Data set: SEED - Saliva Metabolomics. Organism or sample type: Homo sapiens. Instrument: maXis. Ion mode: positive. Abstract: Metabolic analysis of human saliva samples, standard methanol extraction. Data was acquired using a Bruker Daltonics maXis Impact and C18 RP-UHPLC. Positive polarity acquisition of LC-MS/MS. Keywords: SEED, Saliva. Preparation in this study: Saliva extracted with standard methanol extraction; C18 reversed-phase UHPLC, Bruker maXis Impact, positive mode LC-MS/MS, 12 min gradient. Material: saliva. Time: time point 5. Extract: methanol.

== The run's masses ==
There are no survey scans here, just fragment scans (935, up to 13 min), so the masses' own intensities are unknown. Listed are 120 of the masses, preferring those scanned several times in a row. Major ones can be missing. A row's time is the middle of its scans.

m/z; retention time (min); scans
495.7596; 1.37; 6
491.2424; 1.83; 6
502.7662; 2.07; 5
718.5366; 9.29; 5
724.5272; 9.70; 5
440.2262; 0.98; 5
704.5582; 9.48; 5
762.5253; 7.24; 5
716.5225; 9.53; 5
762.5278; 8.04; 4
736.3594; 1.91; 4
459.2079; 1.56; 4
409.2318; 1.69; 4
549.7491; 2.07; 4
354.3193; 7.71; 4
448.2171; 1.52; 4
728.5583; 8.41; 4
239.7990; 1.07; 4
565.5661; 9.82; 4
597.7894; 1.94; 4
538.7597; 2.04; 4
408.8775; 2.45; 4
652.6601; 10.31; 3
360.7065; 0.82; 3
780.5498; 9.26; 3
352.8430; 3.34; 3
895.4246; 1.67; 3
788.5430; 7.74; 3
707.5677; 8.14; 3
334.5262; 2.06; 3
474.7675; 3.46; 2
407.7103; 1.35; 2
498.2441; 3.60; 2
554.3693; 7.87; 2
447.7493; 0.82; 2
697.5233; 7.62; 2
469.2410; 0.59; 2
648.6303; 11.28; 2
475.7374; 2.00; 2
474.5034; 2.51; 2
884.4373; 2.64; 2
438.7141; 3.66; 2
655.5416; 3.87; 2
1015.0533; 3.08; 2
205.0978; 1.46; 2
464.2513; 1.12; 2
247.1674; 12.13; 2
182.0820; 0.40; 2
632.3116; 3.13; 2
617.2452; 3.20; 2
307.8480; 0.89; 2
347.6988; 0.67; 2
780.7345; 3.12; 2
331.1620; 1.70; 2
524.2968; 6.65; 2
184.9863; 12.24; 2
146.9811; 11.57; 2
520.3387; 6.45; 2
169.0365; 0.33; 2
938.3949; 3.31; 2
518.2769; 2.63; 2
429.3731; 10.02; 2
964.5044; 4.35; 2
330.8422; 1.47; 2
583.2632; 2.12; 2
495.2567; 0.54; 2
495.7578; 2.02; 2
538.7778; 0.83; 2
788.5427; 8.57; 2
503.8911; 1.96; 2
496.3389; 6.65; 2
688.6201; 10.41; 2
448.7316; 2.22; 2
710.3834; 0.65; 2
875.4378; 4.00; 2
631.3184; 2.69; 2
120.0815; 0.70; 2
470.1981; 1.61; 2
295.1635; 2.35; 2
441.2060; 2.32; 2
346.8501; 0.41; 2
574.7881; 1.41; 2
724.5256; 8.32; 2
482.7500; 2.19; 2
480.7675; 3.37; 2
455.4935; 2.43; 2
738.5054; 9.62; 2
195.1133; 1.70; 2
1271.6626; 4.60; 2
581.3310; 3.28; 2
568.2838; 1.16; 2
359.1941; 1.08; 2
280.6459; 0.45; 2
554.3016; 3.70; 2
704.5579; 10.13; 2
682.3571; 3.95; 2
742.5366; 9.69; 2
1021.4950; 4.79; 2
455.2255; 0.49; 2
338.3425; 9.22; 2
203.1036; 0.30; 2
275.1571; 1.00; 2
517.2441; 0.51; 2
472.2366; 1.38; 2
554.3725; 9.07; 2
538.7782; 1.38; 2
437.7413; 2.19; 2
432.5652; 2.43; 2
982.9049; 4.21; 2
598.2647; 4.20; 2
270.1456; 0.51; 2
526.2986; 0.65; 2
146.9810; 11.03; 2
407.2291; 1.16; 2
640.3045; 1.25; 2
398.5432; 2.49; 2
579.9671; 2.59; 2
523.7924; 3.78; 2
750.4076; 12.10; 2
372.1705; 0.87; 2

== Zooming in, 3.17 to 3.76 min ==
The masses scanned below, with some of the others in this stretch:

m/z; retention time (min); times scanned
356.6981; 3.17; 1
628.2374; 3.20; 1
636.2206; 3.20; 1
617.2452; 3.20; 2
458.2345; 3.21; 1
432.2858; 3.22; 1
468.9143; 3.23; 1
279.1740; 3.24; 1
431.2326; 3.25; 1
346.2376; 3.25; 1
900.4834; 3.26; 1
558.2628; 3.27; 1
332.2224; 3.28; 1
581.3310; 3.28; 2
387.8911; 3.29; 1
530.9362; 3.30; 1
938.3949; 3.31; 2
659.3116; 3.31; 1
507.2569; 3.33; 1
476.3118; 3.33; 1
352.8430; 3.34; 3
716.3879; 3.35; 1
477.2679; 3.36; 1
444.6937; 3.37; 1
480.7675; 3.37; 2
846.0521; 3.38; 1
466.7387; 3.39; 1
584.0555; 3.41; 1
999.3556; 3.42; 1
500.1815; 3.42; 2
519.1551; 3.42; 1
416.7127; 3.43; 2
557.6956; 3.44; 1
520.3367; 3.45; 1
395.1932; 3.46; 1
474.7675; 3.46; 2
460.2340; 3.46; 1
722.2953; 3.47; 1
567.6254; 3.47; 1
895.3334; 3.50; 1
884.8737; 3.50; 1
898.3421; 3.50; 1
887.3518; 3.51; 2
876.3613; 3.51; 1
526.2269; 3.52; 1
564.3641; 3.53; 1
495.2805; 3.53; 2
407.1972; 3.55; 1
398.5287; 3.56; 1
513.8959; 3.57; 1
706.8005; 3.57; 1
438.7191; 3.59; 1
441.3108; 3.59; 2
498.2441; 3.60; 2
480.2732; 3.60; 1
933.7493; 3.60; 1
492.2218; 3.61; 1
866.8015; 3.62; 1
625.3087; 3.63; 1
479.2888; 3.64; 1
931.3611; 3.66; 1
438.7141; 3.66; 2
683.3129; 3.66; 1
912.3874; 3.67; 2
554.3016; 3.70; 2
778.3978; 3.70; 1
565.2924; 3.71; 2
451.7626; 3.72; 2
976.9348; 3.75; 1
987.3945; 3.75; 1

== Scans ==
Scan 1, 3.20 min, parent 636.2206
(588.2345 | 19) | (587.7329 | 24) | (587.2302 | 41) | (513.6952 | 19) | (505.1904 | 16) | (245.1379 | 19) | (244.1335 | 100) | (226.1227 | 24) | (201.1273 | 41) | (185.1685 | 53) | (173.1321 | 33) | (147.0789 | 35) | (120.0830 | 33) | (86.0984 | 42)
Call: Small ions: 86.0984 C5H12N+.

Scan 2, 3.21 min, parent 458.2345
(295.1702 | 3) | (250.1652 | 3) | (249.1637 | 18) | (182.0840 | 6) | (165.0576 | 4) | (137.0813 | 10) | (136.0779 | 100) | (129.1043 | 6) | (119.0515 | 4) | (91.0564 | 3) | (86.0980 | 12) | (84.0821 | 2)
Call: Small ions: 129.1043 C6H13N2O+, 86.0980 C5H12N+. Ranked ion formulas (unconfirmed): C26H36NO4S+ 0.19.

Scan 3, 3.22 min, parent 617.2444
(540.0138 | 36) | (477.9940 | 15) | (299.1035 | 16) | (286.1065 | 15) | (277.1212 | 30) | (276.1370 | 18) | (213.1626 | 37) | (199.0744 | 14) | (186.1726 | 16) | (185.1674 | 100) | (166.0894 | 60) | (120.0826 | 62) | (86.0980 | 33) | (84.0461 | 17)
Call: Small ions: 86.0980 C5H12N+, 84.0461 C4H6NO+.

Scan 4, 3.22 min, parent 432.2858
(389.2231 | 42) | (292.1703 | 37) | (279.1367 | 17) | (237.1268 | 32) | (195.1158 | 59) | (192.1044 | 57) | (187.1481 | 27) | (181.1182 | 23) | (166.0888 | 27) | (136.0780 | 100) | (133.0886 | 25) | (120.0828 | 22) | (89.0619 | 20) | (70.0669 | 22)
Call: Tentative composition C18H42NO10+.
Annotated peaks: 89.0619: C4H9O2+ | 166.0888: C9H12NO2+ | 187.1481: C14H19+ | 192.1044: C11H14NO2+ | 195.1158: C15H15+ | 237.1268: C17H17O+

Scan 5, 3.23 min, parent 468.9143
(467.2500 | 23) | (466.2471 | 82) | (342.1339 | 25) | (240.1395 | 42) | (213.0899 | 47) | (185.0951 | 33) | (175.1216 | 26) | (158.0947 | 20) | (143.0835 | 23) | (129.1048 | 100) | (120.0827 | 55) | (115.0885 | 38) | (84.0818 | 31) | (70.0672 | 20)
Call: Small ions: 115.0885 C5H11N2O+, 84.0818 C5H10N+, 70.0672 C4H8N+.

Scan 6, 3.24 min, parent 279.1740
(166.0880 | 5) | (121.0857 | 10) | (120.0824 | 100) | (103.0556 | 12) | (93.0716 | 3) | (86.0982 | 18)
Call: Ion C15H23N2O3+, likely [M+H]+ of C15H22N2O3; structure open. Class: Carboxylic acids and derivatives.
Annotated peaks: 86.0982: C5H12N+ | 103.0556: C8H7+ | 120.0824: C8H10N+ | 166.0880: C9H12NO2+
Candidates for C15H22N2O3 [M+H]+, with the chance of each: H-Phe-Leu-OH, CC(C)CC(NC(=O)C(N)Cc1ccccc1)C(=O)O 0.13 | H-Ile-Phe, CCC(C)C(N)C(=O)NC(Cc1ccccc1)C(=O)O 0.04 | Phenylalanylisoleucine, CCC(C)C(NC(=O)C(N)Cc1ccccc1)C(=O)O 0.04 | none of these 0.79

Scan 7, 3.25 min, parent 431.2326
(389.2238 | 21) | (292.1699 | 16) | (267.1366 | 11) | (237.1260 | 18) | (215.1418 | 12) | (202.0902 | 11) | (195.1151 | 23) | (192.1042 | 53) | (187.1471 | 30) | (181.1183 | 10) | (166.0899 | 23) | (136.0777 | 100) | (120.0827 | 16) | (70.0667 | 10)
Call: Neutral losses: C2H2O to 389.2238. Small ions: 70.0667 C4H8N+.

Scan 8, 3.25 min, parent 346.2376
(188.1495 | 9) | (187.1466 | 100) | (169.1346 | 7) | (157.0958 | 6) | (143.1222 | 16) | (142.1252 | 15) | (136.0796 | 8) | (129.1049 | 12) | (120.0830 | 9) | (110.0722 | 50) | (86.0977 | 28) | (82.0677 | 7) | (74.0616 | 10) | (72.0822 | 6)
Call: Ion C16H32N3O5+, likely [M+H]+ of C16H31N3O5; structure open. A better scan would help confirm this.
Annotated peaks: 72.0822: C4H10N+ | 74.0616: C3H8NO+ | 86.0977: C5H12N+ | 110.0722: C5H8N3+ | 120.0830: C8H10N+ | 169.1346: C9H17N2O+ | 187.1466: C9H19N2O2+
Candidates for C16H31N3O5 [M+H]+, with the chance of each: Thr-Ile-Leu, CCC(C)C(NC(=O)C(N)C(C)O)C(=O)NC(CC(C)C)C(=O)O 0.08 | Thr-Ile-Ile, CCC(C)C(NC(=O)C(NC(=O)C(N)C(C)O)C(C)CC)C(=O)O 0.06 | Thr-Leu-Ile, CCC(C)C(NC(=O)C(CC(C)C)NC(=O)C(N)C(C)O)C(=O)O 0.04 | Thr-Leu-Leu, CC(C)CC(NC(=O)C(CC(C)C)NC(=O)C(N)C(C)O)C(=O)O 0.04 | none of these 0.78

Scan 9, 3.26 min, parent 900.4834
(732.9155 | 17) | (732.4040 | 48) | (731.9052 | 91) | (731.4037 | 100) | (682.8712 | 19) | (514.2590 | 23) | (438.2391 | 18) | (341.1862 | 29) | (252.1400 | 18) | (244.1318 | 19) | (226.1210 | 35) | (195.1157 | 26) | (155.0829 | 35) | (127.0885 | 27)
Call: Not annotated.

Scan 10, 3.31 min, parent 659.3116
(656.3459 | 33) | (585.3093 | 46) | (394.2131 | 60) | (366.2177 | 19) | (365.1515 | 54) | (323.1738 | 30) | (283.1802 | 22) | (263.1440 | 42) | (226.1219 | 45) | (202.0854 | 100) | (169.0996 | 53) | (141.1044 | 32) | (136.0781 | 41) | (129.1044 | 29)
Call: Tentative composition C31H43N6O10+. A better scan would help confirm this.
Annotated peaks: 129.1044: C6H13N2O+ | 141.1044: C7H13N2O+ | 169.0996: C8H13N2O2+ | 263.1440: C19H19O+ | 365.1515: C21H21N2O4+ | 585.3093: C29H41N6O7+

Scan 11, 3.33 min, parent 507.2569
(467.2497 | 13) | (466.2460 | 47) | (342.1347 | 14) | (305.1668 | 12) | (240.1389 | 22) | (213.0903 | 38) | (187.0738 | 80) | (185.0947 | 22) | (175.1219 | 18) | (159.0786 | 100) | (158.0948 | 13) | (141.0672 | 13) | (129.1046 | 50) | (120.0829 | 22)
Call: Small ions: 129.1046 C6H13N2O+.

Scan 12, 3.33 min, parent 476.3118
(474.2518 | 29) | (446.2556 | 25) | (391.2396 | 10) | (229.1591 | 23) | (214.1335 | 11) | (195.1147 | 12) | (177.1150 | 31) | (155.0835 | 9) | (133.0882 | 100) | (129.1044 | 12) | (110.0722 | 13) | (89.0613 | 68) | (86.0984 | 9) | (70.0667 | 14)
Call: Tentative composition C20H46NO11+. A better scan would help confirm this.
Annotated peaks: 89.0613: C4H9O2+ | 133.0882: C6H13O3+ | 229.1591: C16H21O+

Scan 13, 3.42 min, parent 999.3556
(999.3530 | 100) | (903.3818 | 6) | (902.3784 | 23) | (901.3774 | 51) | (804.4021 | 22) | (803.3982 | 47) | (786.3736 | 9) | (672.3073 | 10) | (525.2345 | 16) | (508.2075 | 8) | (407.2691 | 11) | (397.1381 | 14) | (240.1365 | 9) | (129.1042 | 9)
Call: Neutral losses: H3PO4 to 901.3774. Small ions: 129.1042 C6H13N2O+.

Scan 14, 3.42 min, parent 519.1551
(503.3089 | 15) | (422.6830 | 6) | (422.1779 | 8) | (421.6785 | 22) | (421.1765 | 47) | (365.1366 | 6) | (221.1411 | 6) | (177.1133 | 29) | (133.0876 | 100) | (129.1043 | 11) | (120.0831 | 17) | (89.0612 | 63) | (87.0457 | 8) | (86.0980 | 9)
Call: Neutral losses: H3PO4 to 421.1765. Small ions: 129.1043 C6H13N2O+, 89.0612 C4H9O2+, 87.0457 C4H7O2+, 86.0980 C5H12N+.

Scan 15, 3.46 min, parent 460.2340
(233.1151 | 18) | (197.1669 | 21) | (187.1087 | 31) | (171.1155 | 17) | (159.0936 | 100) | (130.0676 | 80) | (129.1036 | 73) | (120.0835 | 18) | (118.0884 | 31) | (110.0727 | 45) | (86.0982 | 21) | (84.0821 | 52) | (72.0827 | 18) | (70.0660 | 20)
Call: Small ions: 118.0884 C5H12NO2+, 86.0982 C5H12N+, 84.0821 C5H10N+, 72.0827 C4H10N+, 70.0660 C4H8N+.

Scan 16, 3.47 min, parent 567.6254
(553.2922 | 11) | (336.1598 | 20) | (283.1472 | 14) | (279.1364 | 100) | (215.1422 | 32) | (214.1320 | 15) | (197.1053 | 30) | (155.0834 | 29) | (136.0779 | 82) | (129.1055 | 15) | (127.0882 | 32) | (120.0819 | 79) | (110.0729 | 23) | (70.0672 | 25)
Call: Small ions: 120.0819 C8H10N+, 70.0672 C4H8N+.

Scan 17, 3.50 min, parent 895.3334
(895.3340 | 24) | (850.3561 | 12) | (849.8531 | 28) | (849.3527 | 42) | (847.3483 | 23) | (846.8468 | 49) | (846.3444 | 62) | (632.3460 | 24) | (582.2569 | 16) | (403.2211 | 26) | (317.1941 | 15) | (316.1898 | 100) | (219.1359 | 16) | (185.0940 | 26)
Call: No confident match or formula.

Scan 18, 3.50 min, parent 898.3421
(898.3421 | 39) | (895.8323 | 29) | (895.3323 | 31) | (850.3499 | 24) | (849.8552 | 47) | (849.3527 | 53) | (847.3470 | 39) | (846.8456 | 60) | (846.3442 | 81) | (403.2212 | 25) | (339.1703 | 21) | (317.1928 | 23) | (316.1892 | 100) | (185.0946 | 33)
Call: Unknown.

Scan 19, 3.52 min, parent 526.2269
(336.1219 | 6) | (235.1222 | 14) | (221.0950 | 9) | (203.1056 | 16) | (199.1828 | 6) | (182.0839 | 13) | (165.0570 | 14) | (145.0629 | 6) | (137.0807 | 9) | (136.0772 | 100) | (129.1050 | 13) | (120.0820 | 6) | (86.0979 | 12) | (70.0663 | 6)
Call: Small ions: 86.0979 C5H12N+, 70.0663 C4H8N+.

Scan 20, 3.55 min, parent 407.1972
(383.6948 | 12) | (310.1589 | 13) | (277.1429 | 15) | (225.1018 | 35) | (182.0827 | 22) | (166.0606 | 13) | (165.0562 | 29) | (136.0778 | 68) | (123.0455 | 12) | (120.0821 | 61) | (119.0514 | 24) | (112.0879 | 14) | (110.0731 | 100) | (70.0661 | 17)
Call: Tentative composition C16H31N4O6S+. This spectrum alone may not be enough to confirm it.
Annotated peaks: 70.0661: C4H8N+ | 112.0879: C5H10N3+ | 120.0821: C8H10N+ | 123.0455: C7H7O2+ | 165.0562: C9H9O3+ | 182.0827: C9H12NO3+ | 310.1589: C15H24N3O2S+
Candidates for C16H30N4O6S [M+H]+, with the chance of each: Lys-Glu-Met, CSCCC(NC(=O)C(CCC(=O)O)NC(=O)C(N)CCCCN)C(=O)O 0.33 | none of these 0.67

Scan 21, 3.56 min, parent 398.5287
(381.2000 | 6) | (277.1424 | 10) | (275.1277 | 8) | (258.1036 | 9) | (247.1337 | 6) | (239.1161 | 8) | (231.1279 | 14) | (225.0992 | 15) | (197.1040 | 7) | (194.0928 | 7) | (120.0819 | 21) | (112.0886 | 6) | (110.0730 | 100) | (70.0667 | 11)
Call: Small ions: 120.0819 C8H10N+, 70.0667 C4H8N+.

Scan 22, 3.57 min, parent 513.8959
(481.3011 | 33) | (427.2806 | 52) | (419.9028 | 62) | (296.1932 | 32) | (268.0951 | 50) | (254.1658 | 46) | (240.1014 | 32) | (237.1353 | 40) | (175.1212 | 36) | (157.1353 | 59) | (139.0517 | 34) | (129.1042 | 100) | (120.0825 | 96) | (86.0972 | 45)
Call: Small ions: 129.1042 C6H13N2O+, 86.0972 C5H12N+.

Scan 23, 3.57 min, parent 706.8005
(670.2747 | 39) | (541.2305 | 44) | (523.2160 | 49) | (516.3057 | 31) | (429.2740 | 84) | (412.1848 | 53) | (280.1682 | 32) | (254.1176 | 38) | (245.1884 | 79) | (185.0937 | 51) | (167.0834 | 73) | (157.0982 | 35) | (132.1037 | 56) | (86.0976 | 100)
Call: Small ions: 86.0976 C5H12N+.

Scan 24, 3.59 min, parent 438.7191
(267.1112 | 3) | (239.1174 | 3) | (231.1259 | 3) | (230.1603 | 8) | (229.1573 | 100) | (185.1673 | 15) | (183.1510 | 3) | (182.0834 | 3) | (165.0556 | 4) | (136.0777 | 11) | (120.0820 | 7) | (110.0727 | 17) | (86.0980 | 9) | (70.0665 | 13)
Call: Small ions: 86.0980 C5H12N+, 70.0665 C4H8N+.

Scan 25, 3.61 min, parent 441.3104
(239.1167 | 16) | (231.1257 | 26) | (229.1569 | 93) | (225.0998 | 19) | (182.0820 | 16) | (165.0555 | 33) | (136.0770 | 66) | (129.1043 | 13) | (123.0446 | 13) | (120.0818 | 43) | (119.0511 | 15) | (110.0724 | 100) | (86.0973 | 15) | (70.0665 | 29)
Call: Ion C22H41N4O5+, likely [M+H]+ of C22H40N4O5; structure open. A better scan would help confirm this.
Annotated peaks: 70.0665: C4H8N+ | 86.0973: C5H12N+ | 110.0724: C5H8N3+ | 119.0511: C8H7O+ | 120.0818: C8H10N+ | 123.0446: C7H7O2+ | 129.1043: C6H13N2O+ | 136.0770: C8H10NO+ | 165.0555: C9H9O3+ | 182.0820: C9H12NO3+ | 225.0998: C9H13N4O3+ | 229.1569: C11H21N2O3+

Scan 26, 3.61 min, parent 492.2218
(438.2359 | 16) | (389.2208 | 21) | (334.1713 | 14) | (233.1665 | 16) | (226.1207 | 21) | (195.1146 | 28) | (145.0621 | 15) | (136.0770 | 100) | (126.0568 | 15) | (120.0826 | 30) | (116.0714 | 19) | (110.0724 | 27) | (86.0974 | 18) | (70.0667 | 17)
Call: Ranked ion formulas (unconfirmed): C26H35KN3O4+ 0.52. Top candidate: [M+K]+ of C26H35N3O4. Assuming C26H35KN3O4+: fragment formulas: 438.2359 C25H32N3O4+, 334.1713 C19H25KN3+, 145.0621 C5H9N2O3+, 136.0770 C8H10NO+, 126.0568 C6H8NO2+, 120.0826 C8H10N+, 116.0714 C5H10NO2+, 110.0724 C5H8N3+, 86.0974 C5H12N+, 70.0667 C4H8N+.

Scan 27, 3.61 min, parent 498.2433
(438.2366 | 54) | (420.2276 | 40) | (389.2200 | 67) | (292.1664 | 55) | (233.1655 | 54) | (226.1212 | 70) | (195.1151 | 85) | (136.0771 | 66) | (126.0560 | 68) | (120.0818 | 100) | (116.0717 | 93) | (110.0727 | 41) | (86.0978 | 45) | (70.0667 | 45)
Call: Small ions: 120.0818 C8H10N+, 116.0717 C5H10NO2+, 86.0978 C5H12N+, 70.0667 C4H8N+.

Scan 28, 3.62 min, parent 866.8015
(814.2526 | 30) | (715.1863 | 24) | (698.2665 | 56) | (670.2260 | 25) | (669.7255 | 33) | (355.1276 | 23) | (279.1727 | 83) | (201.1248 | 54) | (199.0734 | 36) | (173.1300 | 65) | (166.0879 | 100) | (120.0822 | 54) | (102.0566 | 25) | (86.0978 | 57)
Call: Small ions: 102.0566 C4H8NO2+, 86.0978 C5H12N+.

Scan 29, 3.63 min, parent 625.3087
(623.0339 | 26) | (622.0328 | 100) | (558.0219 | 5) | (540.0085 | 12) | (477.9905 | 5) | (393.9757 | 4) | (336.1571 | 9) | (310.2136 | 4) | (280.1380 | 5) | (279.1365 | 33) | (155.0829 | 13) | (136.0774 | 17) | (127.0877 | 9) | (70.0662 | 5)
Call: Tentative composition C29H45N4O11+. A better scan would help confirm this. Some main peaks are unassigned, so the spectrum may be mixed.

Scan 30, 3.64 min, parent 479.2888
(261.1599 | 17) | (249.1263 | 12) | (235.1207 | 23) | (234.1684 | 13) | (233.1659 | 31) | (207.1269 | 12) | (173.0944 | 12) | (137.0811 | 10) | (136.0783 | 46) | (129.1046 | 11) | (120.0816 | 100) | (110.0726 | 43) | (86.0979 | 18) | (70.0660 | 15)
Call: Ion C24H39N4O6+, likely [M+H]+ of C24H38N4O6; structure open. Class: Polypeptides. A better scan would help confirm this.
Annotated peaks: 70.0660: C4H8N+ | 86.0979: C5H12N+ | 110.0726: C5H8N3+ | 120.0816: C8H10N+ | 129.1046: C6H13N2O+ | 173.0944: C7H13N2O3+ | 233.1659: C14H21N2O+ | 261.1599: C15H21N2O2+

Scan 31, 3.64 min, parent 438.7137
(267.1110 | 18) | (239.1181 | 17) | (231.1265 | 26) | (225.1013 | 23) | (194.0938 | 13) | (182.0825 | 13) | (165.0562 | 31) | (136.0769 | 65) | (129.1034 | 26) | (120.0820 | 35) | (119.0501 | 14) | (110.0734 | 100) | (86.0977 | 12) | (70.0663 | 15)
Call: Small ions: 86.0977 C5H12N+, 70.0663 C4H8N+.

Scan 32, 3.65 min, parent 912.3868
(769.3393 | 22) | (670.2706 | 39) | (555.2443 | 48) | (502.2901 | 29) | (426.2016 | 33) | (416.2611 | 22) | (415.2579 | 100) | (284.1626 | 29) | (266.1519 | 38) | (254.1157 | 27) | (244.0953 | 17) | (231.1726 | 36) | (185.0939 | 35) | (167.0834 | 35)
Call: No annotation.

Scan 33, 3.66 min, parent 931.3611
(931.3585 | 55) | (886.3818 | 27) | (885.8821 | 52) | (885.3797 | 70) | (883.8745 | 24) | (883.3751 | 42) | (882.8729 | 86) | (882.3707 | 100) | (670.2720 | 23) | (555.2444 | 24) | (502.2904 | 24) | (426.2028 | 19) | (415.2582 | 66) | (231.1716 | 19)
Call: Unknown.

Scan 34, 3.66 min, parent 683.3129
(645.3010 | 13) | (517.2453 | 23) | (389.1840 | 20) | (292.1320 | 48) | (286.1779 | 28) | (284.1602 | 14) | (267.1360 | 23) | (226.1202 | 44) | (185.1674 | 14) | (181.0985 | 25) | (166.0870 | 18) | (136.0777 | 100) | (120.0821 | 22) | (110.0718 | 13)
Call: No confident match or formula.

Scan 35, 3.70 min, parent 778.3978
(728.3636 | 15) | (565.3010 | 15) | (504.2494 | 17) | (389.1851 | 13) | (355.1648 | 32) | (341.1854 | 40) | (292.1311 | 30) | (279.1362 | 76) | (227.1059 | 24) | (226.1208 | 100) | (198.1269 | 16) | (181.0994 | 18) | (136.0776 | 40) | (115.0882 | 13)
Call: Small ions: 115.0882 C5H11N2O+.

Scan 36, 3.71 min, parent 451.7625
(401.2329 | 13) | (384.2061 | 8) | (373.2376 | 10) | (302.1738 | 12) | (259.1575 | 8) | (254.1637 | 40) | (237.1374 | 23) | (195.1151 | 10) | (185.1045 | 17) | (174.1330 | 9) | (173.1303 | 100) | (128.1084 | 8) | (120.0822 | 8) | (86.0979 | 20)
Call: Small ions: 86.0979 C5H12N+.

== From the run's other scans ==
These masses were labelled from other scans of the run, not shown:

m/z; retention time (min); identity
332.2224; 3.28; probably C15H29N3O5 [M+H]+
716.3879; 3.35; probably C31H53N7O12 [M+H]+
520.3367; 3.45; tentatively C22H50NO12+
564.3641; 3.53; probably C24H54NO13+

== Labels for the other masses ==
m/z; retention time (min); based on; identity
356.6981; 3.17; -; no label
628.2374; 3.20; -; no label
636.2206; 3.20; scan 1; no label
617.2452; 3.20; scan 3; no label
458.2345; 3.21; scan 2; no label
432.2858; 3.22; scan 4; tentatively C18H42NO10+
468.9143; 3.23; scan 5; no label
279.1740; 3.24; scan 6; probably C15H22N2O3 [M+H]+
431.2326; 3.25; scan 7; no label
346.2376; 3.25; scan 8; probably C16H31N3O5 [M+H]+
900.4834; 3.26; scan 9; no label
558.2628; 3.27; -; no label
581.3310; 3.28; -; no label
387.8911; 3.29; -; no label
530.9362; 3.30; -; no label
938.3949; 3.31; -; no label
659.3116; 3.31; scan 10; tentatively C31H43N6O10+
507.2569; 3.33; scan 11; no label
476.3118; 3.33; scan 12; tentatively C20H46NO11+
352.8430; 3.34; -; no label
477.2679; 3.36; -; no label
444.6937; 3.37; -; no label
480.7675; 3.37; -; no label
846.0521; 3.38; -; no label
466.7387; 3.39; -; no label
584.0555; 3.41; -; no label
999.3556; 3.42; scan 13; no label
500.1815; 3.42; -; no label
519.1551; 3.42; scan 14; no label
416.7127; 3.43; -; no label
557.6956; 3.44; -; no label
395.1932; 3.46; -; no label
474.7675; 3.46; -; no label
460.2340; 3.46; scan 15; no label
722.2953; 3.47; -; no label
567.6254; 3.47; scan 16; no label
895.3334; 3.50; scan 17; no label
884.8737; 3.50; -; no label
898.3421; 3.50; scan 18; no label
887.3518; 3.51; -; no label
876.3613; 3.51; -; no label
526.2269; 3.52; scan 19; no label
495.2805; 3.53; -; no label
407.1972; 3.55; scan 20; tentatively C16H31N4O6S+
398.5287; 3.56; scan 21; no label
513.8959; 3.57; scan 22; no label
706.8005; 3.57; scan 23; no label
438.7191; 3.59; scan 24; no label
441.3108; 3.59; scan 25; probably C22H40N4O5 [M+H]+
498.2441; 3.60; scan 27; no label
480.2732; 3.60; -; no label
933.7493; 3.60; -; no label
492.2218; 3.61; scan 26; no label
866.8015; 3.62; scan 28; no label
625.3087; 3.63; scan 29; tentatively C29H45N4O11+ (the spectrum may be mixed)
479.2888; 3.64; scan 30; probably C24H38N4O6 [M+H]+
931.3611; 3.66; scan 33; no label
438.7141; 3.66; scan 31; no label
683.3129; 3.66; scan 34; no label
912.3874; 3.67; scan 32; no label
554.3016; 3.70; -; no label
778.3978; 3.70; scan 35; no label
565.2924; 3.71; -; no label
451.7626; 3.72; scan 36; no label
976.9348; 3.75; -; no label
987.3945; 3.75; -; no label